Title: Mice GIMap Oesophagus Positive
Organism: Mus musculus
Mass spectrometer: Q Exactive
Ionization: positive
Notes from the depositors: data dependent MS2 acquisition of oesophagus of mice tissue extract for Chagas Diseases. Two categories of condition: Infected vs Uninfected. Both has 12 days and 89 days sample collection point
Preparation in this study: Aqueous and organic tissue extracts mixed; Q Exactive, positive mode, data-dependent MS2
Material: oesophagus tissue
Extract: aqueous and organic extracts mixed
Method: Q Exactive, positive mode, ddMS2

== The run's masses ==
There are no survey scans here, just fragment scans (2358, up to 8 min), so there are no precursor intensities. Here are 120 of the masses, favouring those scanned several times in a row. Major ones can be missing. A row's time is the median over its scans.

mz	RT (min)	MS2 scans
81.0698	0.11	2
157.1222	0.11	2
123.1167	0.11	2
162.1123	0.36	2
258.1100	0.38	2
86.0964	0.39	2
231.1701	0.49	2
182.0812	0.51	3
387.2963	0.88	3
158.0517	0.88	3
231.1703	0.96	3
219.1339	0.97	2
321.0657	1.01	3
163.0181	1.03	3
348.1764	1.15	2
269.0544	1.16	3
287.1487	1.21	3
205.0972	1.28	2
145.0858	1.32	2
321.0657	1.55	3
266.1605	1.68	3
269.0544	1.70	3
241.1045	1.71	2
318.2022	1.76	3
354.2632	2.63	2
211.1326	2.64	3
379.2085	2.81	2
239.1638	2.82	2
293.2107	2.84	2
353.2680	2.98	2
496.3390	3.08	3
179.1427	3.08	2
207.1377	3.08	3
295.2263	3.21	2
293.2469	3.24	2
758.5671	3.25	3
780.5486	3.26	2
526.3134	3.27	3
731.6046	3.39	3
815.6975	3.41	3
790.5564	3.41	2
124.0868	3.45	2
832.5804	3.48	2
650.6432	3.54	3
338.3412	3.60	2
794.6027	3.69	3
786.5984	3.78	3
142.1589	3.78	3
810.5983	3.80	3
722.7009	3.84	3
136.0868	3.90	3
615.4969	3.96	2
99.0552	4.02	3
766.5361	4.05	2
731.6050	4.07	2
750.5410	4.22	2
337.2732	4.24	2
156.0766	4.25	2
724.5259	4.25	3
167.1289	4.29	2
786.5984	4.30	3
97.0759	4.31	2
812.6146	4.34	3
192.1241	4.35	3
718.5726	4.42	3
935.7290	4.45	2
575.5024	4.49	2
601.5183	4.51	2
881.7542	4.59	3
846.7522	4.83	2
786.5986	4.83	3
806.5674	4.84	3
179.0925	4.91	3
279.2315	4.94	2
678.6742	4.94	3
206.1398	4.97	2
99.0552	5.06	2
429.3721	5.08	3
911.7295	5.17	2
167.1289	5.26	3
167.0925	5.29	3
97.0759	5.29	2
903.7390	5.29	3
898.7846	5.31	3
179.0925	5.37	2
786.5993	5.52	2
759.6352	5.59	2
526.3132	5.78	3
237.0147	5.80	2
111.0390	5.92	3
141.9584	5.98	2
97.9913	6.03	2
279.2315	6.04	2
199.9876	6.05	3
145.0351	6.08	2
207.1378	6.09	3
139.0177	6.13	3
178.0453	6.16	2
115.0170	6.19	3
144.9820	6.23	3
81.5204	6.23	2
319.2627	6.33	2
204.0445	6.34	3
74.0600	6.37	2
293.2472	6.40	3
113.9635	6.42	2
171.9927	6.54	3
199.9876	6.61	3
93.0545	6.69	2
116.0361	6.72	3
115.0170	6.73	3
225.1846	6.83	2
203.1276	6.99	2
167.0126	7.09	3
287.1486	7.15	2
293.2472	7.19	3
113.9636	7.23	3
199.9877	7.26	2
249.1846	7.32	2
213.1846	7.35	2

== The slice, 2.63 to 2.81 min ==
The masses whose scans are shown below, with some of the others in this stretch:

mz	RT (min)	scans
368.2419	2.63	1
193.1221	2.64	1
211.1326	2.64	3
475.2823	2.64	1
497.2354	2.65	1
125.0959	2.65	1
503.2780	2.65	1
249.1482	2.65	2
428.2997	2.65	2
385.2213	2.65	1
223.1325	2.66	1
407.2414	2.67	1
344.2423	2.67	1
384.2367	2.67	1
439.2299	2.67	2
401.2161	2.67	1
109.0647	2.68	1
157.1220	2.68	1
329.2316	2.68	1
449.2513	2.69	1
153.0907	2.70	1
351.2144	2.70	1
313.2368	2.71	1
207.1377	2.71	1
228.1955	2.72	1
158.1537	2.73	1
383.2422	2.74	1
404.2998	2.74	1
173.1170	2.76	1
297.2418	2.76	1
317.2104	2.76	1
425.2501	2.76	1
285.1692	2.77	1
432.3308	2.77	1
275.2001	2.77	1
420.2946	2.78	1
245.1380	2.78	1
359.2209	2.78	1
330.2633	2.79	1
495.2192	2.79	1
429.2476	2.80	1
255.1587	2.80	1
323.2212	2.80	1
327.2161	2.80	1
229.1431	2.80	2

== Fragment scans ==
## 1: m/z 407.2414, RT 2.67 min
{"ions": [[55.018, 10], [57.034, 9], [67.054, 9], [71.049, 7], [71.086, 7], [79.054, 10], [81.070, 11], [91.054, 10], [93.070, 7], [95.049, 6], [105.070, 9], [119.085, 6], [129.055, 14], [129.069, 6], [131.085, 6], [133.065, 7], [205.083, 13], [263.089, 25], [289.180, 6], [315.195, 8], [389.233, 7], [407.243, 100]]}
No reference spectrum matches. No confident formula. Small ions: 131.085 C10H11+, 129.069 C10H9+, 129.055 C6H9O3+, 119.085 C9H11+, 105.070 C8H9+, 95.049 C6H7O+, 93.070 C7H9+, 91.054 C7H7+, 81.070 C6H9+, 79.054 C6H7+, 71.086 C5H11+, 71.049 C4H7O+, 67.054 C5H7+, 57.034 C3H5O+, 55.018 C3H3O+. Commonly read as 91.054 (benzyl or tropylium), though other structures fit.

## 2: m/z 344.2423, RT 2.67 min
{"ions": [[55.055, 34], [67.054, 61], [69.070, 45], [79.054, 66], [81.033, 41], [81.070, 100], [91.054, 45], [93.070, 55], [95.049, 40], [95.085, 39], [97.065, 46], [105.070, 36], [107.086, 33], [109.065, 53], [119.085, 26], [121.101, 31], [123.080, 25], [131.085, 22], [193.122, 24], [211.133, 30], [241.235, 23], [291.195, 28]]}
Ion C18H34NO5+, likely [M+NH4]+ of C18H30O5; structure open. Confidence 0.95.
Peaks:
55.055 = C4H7+
67.054 = C5H7+
69.070 = C5H9+
79.054 = C6H7+
81.033 = C5H5O+
81.070 = C6H9+
91.054 = C7H7+
93.070 = C7H9+
95.049 = C6H7O+
95.085 = C7H11+
97.065 = C6H9O+
105.070 = C8H9+
107.086 = C8H11+
109.065 = C7H9O+
119.085 = C9H11+
123.080 = C8H11O+
131.085 = C10H11+
211.133 = C12H19O3+
291.195 = C18H27O3+

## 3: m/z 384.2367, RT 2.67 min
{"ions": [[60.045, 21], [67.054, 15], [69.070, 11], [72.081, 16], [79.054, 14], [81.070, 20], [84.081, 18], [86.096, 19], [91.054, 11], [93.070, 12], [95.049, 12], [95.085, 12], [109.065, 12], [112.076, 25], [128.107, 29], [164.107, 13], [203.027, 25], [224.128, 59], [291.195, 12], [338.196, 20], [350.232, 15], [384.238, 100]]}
Ion formula probably C20H34NO6+. Confidence 0.50.
Peaks:
60.045 = C2H6NO+
67.054 = C5H7+
69.070 = C5H9+
72.081 = C4H10N+
79.054 = C6H7+
81.070 = C6H9+
84.081 = C5H10N+
86.096 = C5H12N+
91.054 = C7H7+
93.070 = C7H9+
95.049 = C6H7O+
95.085 = C7H11+
109.065 = C7H9O+
112.076 = C6H10NO+
128.107 = C7H14NO+
164.107 = C10H14NO+
224.128 = C12H18NO3+
291.195 = C18H27O3+
338.196 = C18H28NO5+
384.238 = C20H34NO6+ (precursor)

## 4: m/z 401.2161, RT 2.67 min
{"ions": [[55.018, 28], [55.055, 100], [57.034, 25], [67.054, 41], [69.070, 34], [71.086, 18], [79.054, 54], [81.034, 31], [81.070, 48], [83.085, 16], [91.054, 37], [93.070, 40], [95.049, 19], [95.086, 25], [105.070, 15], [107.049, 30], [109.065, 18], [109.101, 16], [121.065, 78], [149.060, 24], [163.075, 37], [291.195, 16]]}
Ion formula probably C20H33O8+. Confidence 0.57.
Peaks:
55.018 = C3H3O+
55.055 = C4H7+
57.034 = C3H5O+
67.054 = C5H7+
69.070 = C5H9+
71.086 = C5H11+
79.054 = C6H7+
81.034 = C5H5O+
81.070 = C6H9+
83.085 = C6H11+
91.054 = C7H7+
93.070 = C7H9+
95.049 = C6H7O+
95.086 = C7H11+
105.070 = C8H9+
107.049 = C7H7O+
109.065 = C7H9O+
109.101 = C8H13+
121.065 = C8H9O+
149.060 = C9H9O2+
163.075 = C10H11O2+
291.195 = C18H27O3+

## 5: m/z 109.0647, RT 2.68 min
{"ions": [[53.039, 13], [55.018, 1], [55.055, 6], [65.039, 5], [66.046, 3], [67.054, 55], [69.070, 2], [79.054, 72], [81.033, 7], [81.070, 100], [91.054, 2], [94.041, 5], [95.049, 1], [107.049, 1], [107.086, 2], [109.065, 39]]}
Ion formula C7H9O+; adduct and structure open. Confidence 1.00.
Peaks:
53.039 = C4H5+
55.055 = C4H7+
65.039 = C5H5+
67.054 = C5H7+
79.054 = C6H7+
81.033 = C5H5O+
81.070 = C6H9+
109.065 = C7H9O+ (precursor)

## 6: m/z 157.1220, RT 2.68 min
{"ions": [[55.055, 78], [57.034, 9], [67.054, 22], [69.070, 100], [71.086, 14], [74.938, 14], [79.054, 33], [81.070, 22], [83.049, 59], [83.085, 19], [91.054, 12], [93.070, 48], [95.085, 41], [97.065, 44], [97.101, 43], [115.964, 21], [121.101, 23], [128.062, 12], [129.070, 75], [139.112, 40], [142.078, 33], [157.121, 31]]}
Ion formula C9H17O2+; adduct and structure open. Confidence 1.00.
Peaks:
55.055 = C4H7+
57.034 = C3H5O+
67.054 = C5H7+
69.070 = C5H9+
71.086 = C5H11+
79.054 = C6H7+
81.070 = C6H9+
83.049 = C5H7O+
83.085 = C6H11+
91.054 = C7H7+
93.070 = C7H9+
95.085 = C7H11+
97.065 = C6H9O+
97.101 = C7H13+
139.112 = C9H15O+
157.121 = C9H17O2+ (precursor)

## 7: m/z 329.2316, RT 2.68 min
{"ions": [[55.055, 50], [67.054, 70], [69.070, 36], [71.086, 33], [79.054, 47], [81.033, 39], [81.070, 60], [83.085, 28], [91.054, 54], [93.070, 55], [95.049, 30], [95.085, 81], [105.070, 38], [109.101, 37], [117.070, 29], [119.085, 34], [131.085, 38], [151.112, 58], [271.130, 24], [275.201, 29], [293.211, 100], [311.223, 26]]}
Level 3: related to the [M+H]+ ion of Sterebin A, CC(=O)C=CC1C(C)(O)C(O)C(O)C2C(C)(C)CCCC21C, with +H2O (+18.0106 Da). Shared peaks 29, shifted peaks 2. That gives C18H33O5+. The formula is firmer than the structure.
Peaks:
55.055 = C4H7+
67.054 = C5H7+
69.070 = C5H9+
79.054 = C6H7+
81.033 = C5H5O+
81.070 = C6H9+
83.085 = C6H11+
91.054 = C7H7+
93.070 = C7H9+
95.049 = C6H7O+
95.085 = C7H11+
105.070 = C8H9+
109.101 = C8H13+
117.070 = C9H9+
119.085 = C9H11+
131.085 = C10H11+
151.112 = C10H15O+

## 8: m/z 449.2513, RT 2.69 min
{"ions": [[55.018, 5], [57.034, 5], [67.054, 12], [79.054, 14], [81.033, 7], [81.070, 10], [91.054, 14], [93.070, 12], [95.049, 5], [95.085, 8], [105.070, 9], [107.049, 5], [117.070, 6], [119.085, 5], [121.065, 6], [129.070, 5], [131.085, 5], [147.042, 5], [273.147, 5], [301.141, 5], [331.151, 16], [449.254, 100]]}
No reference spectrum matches. No confident formula. Small ions: 131.085 C10H11+, 129.070 C10H9+, 121.065 C8H9O+, 119.085 C9H11+, 117.070 C9H9+, 107.049 C7H7O+, 105.070 C8H9+, 95.085 C7H11+, 95.049 C6H7O+, 93.070 C7H9+, 91.054 C7H7+, 81.070 C6H9+, 81.033 C5H5O+, 79.054 C6H7+, 67.054 C5H7+, 57.034 C3H5O+, 55.018 C3H3O+. Commonly read as 91.054 (benzyl or tropylium), though other structures fit.

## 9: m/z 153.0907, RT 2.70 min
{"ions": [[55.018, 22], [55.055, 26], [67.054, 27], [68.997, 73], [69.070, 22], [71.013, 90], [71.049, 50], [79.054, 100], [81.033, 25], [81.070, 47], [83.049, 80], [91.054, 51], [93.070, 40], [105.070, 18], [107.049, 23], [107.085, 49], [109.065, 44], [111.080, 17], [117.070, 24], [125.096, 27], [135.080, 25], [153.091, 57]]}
Ion formula C9H13O2+; adduct and structure open. Confidence 1.00.
Peaks:
55.018 = C3H3O+
55.055 = C4H7+
67.054 = C5H7+
68.997 = C3HO2+
69.070 = C5H9+
71.013 = C3H3O2+
71.049 = C4H7O+
79.054 = C6H7+
81.033 = C5H5O+
81.070 = C6H9+
83.049 = C5H7O+
91.054 = C7H7+
93.070 = C7H9+
105.070 = C8H9+
107.049 = C7H7O+
107.085 = C8H11+
109.065 = C7H9O+
111.080 = C7H11O+
117.070 = C9H9+
125.096 = C8H13O+
135.080 = C9H11O+
153.091 = C9H13O2+ (precursor)

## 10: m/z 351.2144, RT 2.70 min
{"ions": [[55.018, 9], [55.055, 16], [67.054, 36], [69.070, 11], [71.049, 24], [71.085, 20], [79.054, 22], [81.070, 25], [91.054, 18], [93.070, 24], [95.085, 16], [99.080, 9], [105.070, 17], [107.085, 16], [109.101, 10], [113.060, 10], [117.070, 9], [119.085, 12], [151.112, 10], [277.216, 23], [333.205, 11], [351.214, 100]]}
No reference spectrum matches. Candidate ion formulas, none certain: C18H32NaO5+, score 0.27. Mass differences fit H2O to 333.205. Small ions: 151.112 C10H15O+, 119.085 C9H11+, 117.070 C9H9+, 113.060 C6H9O2+, 109.101 C8H13+, 107.085 C8H11+, 105.070 C8H9+, 99.080 C6H11O+, 95.085 C7H11+, 93.070 C7H9+, 91.054 C7H7+, 81.070 C6H9+, 79.054 C6H7+, 71.085 C5H11+, 71.049 C4H7O+, 69.070 C5H9+, 67.054 C5H7+, 55.055 C4H7+, 55.018 C3H3O+. Commonly read as 91.054 (benzyl or tropylium), though other structures fit.

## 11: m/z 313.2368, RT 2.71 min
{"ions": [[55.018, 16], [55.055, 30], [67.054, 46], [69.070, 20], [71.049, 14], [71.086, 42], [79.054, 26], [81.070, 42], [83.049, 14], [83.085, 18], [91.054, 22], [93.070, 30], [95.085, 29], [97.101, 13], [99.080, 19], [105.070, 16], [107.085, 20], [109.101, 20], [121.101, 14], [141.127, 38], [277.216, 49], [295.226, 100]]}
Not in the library, but it fragments like FA 18:3;O offset by +18.0106 = +H2O. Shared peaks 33, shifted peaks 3. That gives C18H33O4+. Reads as water added: a hydrated form, or a less dehydrated ion of the same compound. Treat the relationship as a lead only.
Peaks:
55.055 = C4H7+
67.054 = C5H7+
69.070 = C5H9+
71.049 = C4H7O+
71.086 = C5H11+
79.054 = C6H7+
81.070 = C6H9+
83.049 = C5H7O+
83.085 = C6H11+
91.054 = C7H7+
93.070 = C7H9+
95.085 = C7H11+
97.101 = C7H13+
99.080 = C6H11O+
105.070 = C8H9+
107.085 = C8H11+
109.101 = C8H13+
141.127 = C9H17O+
277.216 = C18H29O2+
295.226 = C18H31O3+

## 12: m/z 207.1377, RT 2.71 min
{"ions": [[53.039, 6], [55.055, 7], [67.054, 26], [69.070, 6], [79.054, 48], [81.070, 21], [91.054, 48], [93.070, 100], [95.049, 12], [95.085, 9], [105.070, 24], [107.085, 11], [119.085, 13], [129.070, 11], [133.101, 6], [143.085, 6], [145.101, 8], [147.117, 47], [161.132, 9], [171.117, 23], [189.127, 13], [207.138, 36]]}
Ion formula C13H19O2+; adduct and structure open. Confidence 1.00.
Peaks:
53.039 = C4H5+
55.055 = C4H7+
67.054 = C5H7+
69.070 = C5H9+
79.054 = C6H7+
81.070 = C6H9+
91.054 = C7H7+
93.070 = C7H9+
95.049 = C6H7O+
95.085 = C7H11+
105.070 = C8H9+
107.085 = C8H11+
119.085 = C9H11+
129.070 = C10H9+
133.101 = C10H13+
143.085 = C11H11+
145.101 = C11H13+
147.117 = C11H15+
161.132 = C12H17+
171.117 = C13H15+
189.127 = C13H17O+
207.138 = C13H19O2+ (precursor)

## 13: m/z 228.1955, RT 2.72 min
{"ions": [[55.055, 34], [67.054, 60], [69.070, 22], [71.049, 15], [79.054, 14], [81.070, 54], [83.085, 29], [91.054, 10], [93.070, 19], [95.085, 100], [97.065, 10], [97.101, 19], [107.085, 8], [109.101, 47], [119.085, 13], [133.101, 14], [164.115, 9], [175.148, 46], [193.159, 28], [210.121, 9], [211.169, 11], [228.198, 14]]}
Ion formula C13H26NO2+; adduct and structure open. Confidence 0.97.
Peaks:
55.055 = C4H7+
67.054 = C5H7+
69.070 = C5H9+
71.049 = C4H7O+
79.054 = C6H7+
81.070 = C6H9+
83.085 = C6H11+
91.054 = C7H7+
93.070 = C7H9+
95.085 = C7H11+
97.065 = C6H9O+
97.101 = C7H13+
107.085 = C8H11+
109.101 = C8H13+
119.085 = C9H11+
133.101 = C10H13+
175.148 = C13H19+
193.159 = C13H21O+
211.169 = C13H23O2+
228.198 = C13H26NO2+ (precursor)

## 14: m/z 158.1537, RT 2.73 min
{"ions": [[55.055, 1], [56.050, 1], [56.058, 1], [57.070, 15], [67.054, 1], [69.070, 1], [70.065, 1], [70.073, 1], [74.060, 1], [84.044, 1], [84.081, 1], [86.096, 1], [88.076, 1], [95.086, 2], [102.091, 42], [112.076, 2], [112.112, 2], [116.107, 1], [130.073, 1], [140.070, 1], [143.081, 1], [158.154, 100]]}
Ion C9H20NO+, likely [M+H]+ of C9H19NO; structure open. Confidence 0.98.
Peaks:
57.070 = C4H9+
95.086 = C7H11+
102.091 = C5H12NO+
112.112 = C7H14N+
158.154 = C9H20NO+ (precursor)
Possible structures for C9H19NO [M+H]+ (probability):
N,N-dibutylformamide, CCCCN(C=O)CCCC 0.12
N-(2-methylpropyl)pentanamide, CCCCC(=O)NCC(C)C 0.04
other 0.84

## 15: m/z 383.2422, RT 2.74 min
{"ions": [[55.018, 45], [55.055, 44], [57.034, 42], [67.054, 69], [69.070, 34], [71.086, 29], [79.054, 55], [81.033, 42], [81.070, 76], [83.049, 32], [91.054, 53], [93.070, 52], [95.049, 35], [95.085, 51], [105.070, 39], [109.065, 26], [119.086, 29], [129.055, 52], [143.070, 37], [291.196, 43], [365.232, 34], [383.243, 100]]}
Level 4: C21H35O6+.
Peaks:
55.018 = C3H3O+
55.055 = C4H7+
57.034 = C3H5O+
67.054 = C5H7+
69.070 = C5H9+
71.086 = C5H11+
79.054 = C6H7+
81.033 = C5H5O+
81.070 = C6H9+
83.049 = C5H7O+
91.054 = C7H7+
93.070 = C7H9+
95.049 = C6H7O+
95.085 = C7H11+
105.070 = C8H9+
109.065 = C7H9O+
119.086 = C9H11+
129.055 = C6H9O3+
143.070 = C7H11O3+
291.196 = C18H27O3+
365.232 = C21H33O5+
383.243 = C21H35O6+ (precursor)

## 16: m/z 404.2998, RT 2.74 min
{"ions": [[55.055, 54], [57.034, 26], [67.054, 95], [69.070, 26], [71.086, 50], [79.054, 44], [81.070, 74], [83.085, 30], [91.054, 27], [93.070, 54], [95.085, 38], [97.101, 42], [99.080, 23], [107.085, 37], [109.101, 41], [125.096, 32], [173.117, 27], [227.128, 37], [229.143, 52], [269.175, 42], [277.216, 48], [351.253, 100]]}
Ion C21H42NO6+, likely [M+NH4]+ of C21H38O6; structure open. Confidence 0.97.
Peaks:
55.055 = C4H7+
57.034 = C3H5O+
67.054 = C5H7+
69.070 = C5H9+
71.086 = C5H11+
79.054 = C6H7+
81.070 = C6H9+
83.085 = C6H11+
91.054 = C7H7+
93.070 = C7H9+
95.085 = C7H11+
97.101 = C7H13+
99.080 = C6H11O+
107.085 = C8H11+
109.101 = C8H13+
125.096 = C8H13O+
173.117 = C9H17O3+
229.143 = C12H21O4+
277.216 = C18H29O2+
351.253 = C21H35O4+

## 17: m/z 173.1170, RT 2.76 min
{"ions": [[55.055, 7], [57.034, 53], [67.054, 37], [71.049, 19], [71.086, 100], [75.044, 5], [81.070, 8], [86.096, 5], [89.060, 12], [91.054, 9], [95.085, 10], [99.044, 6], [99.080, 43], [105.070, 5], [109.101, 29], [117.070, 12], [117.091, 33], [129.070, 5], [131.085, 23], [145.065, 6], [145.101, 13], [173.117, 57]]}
Ion formula C9H17O3+; adduct and structure open. Confidence 0.99.
Peaks:
55.055 = C4H7+
57.034 = C3H5O+
67.054 = C5H7+
71.049 = C4H7O+
71.086 = C5H11+
75.044 = C3H7O2+
81.070 = C6H9+
89.060 = C4H9O2+
91.054 = C7H7+
95.085 = C7H11+
99.044 = C5H7O2+
99.080 = C6H11O+
105.070 = C8H9+
109.101 = C8H13+
117.091 = C6H13O2+
173.117 = C9H17O3+ (precursor)

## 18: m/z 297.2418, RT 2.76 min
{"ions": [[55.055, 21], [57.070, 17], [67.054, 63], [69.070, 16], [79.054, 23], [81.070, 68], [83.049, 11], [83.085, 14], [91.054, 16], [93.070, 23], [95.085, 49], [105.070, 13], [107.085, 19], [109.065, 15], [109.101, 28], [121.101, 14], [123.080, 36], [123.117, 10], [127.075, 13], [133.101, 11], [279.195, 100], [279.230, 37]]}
Ion formula C18H33O3+; adduct and structure open. Confidence 1.00.
Peaks:
55.055 = C4H7+
57.070 = C4H9+
67.054 = C5H7+
69.070 = C5H9+
79.054 = C6H7+
81.070 = C6H9+
83.049 = C5H7O+
83.085 = C6H11+
91.054 = C7H7+
93.070 = C7H9+
95.085 = C7H11+
105.070 = C8H9+
107.085 = C8H11+
109.065 = C7H9O+
109.101 = C8H13+
123.080 = C8H11O+
123.117 = C9H15+
127.075 = C7H11O2+
133.101 = C10H13+

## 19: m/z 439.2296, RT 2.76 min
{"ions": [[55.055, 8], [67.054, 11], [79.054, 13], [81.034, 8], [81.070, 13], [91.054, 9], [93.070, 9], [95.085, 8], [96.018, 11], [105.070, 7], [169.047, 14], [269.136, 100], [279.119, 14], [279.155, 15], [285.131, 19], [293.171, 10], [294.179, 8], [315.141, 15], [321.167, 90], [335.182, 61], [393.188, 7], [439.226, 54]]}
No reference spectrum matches. No confident formula. Small ions: 105.070 C8H9+, 95.085 C7H11+, 93.070 C7H9+, 91.054 C7H7+, 81.070 C6H9+, 81.034 C5H5O+, 79.054 C6H7+, 67.054 C5H7+, 55.055 C4H7+.

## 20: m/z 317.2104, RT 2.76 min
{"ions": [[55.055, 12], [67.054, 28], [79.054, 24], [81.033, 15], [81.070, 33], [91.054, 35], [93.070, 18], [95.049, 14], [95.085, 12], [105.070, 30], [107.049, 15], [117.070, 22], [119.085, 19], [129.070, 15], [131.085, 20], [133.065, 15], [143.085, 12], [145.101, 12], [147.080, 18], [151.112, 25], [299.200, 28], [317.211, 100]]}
Ion formula C20H29O3+; adduct and structure open. Confidence 1.00.
Peaks:
55.055 = C4H7+
67.054 = C5H7+
79.054 = C6H7+
81.033 = C5H5O+
81.070 = C6H9+
91.054 = C7H7+
93.070 = C7H9+
95.049 = C6H7O+
95.085 = C7H11+
105.070 = C8H9+
107.049 = C7H7O+
117.070 = C9H9+
119.085 = C9H11+
129.070 = C10H9+
131.085 = C10H11+
133.065 = C9H9O+
143.085 = C11H11+
145.101 = C11H13+
147.080 = C10H11O+
151.112 = C10H15O+
299.200 = C20H27O2+
317.211 = C20H29O3+ (precursor)

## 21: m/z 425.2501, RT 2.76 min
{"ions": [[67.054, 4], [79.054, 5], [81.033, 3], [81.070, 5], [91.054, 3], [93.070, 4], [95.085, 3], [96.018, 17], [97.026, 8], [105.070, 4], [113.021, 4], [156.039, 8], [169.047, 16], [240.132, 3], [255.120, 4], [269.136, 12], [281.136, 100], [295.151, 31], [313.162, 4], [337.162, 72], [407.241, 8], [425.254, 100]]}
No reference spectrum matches. Candidate ion formulas, none certain: C21H38NaO7+, score 0.59. The first would be C21H38O7 as [M+Na]+. If C21H38NaO7+: fragment formulas: 407.241 C21H36NaO6+, 337.162 C16H26NaO6+, 295.151 C14H24NaO5+, 281.136 C13H22NaO5+, 269.136 C12H22NaO5+, 255.120 C11H20NaO5+, 169.047 C6H10NaO4+, 97.026 C3H6NaO2+, 81.070 C6H9+, 79.054 C6H7+, 67.054 C5H7+.

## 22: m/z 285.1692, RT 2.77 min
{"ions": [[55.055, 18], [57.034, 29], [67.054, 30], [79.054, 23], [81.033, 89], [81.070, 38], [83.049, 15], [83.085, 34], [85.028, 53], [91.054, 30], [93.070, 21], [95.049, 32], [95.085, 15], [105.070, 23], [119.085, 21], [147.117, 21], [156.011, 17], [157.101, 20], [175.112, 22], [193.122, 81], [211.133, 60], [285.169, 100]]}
Ion formula C15H25O5+; adduct and structure open. Confidence 1.00. Likely class: Fatty Acyls.
Peaks:
55.055 = C4H7+
57.034 = C3H5O+
67.054 = C5H7+
79.054 = C6H7+
81.033 = C5H5O+
81.070 = C6H9+
83.049 = C5H7O+
83.085 = C6H11+
85.028 = C4H5O2+
91.054 = C7H7+
93.070 = C7H9+
95.049 = C6H7O+
95.085 = C7H11+
105.070 = C8H9+
119.085 = C9H11+
147.117 = C11H15+
157.101 = C12H13+
175.112 = C12H15O+
193.122 = C12H17O2+
211.133 = C12H19O3+
285.169 = C15H25O5+ (precursor)

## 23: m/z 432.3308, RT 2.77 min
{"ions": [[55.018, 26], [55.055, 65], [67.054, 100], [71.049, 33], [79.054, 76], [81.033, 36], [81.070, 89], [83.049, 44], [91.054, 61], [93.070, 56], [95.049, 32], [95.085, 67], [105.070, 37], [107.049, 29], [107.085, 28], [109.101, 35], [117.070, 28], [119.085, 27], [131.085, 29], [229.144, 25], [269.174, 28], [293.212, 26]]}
Ion formula probably C23H46NO6+. Another ion of the same compound would help confirm this. Confidence 0.68.
Peaks:
55.018 = C3H3O+
55.055 = C4H7+
67.054 = C5H7+
71.049 = C4H7O+
79.054 = C6H7+
81.033 = C5H5O+
81.070 = C6H9+
83.049 = C5H7O+
91.054 = C7H7+
93.070 = C7H9+
95.049 = C6H7O+
95.085 = C7H11+
105.070 = C8H9+
107.049 = C7H7O+
107.085 = C8H11+
109.101 = C8H13+
117.070 = C9H9+
119.085 = C9H11+
131.085 = C10H11+
229.144 = C12H21O4+

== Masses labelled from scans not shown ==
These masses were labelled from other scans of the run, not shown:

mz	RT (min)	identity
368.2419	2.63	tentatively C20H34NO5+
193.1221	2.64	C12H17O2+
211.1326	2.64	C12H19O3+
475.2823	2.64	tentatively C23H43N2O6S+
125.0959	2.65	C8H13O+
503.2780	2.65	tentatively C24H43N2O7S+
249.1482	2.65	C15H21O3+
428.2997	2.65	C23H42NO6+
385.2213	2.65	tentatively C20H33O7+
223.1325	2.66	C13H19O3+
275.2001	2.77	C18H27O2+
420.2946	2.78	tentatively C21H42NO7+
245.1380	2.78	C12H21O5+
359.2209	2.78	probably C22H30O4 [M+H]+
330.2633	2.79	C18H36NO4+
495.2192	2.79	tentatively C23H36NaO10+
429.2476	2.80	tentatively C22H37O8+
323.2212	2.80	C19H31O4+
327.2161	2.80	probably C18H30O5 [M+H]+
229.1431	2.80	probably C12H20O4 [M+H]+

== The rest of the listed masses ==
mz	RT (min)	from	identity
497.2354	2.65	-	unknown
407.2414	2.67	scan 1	unknown
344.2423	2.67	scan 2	probably C18H30O5 [M+NH4]+
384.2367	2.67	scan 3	tentatively C20H34NO6+
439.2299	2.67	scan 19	unknown
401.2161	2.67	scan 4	tentatively C20H33O8+
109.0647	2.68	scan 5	C7H9O+
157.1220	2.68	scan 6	C9H17O2+
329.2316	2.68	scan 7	C18H33O5+
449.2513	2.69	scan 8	unknown
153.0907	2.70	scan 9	C9H13O2+
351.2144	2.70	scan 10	unknown
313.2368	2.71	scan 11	C18H33O4+
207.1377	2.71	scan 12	C13H19O2+
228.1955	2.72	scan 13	C13H26NO2+
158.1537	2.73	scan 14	probably C9H19NO [M+H]+
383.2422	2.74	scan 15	C21H35O6+
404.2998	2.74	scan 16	probably C21H38O6 [M+NH4]+
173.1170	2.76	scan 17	C9H17O3+
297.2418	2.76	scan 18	C18H33O3+
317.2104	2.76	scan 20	C20H29O3+
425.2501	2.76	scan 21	unknown
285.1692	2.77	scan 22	C15H25O5+
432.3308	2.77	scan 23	tentatively C23H46NO6+
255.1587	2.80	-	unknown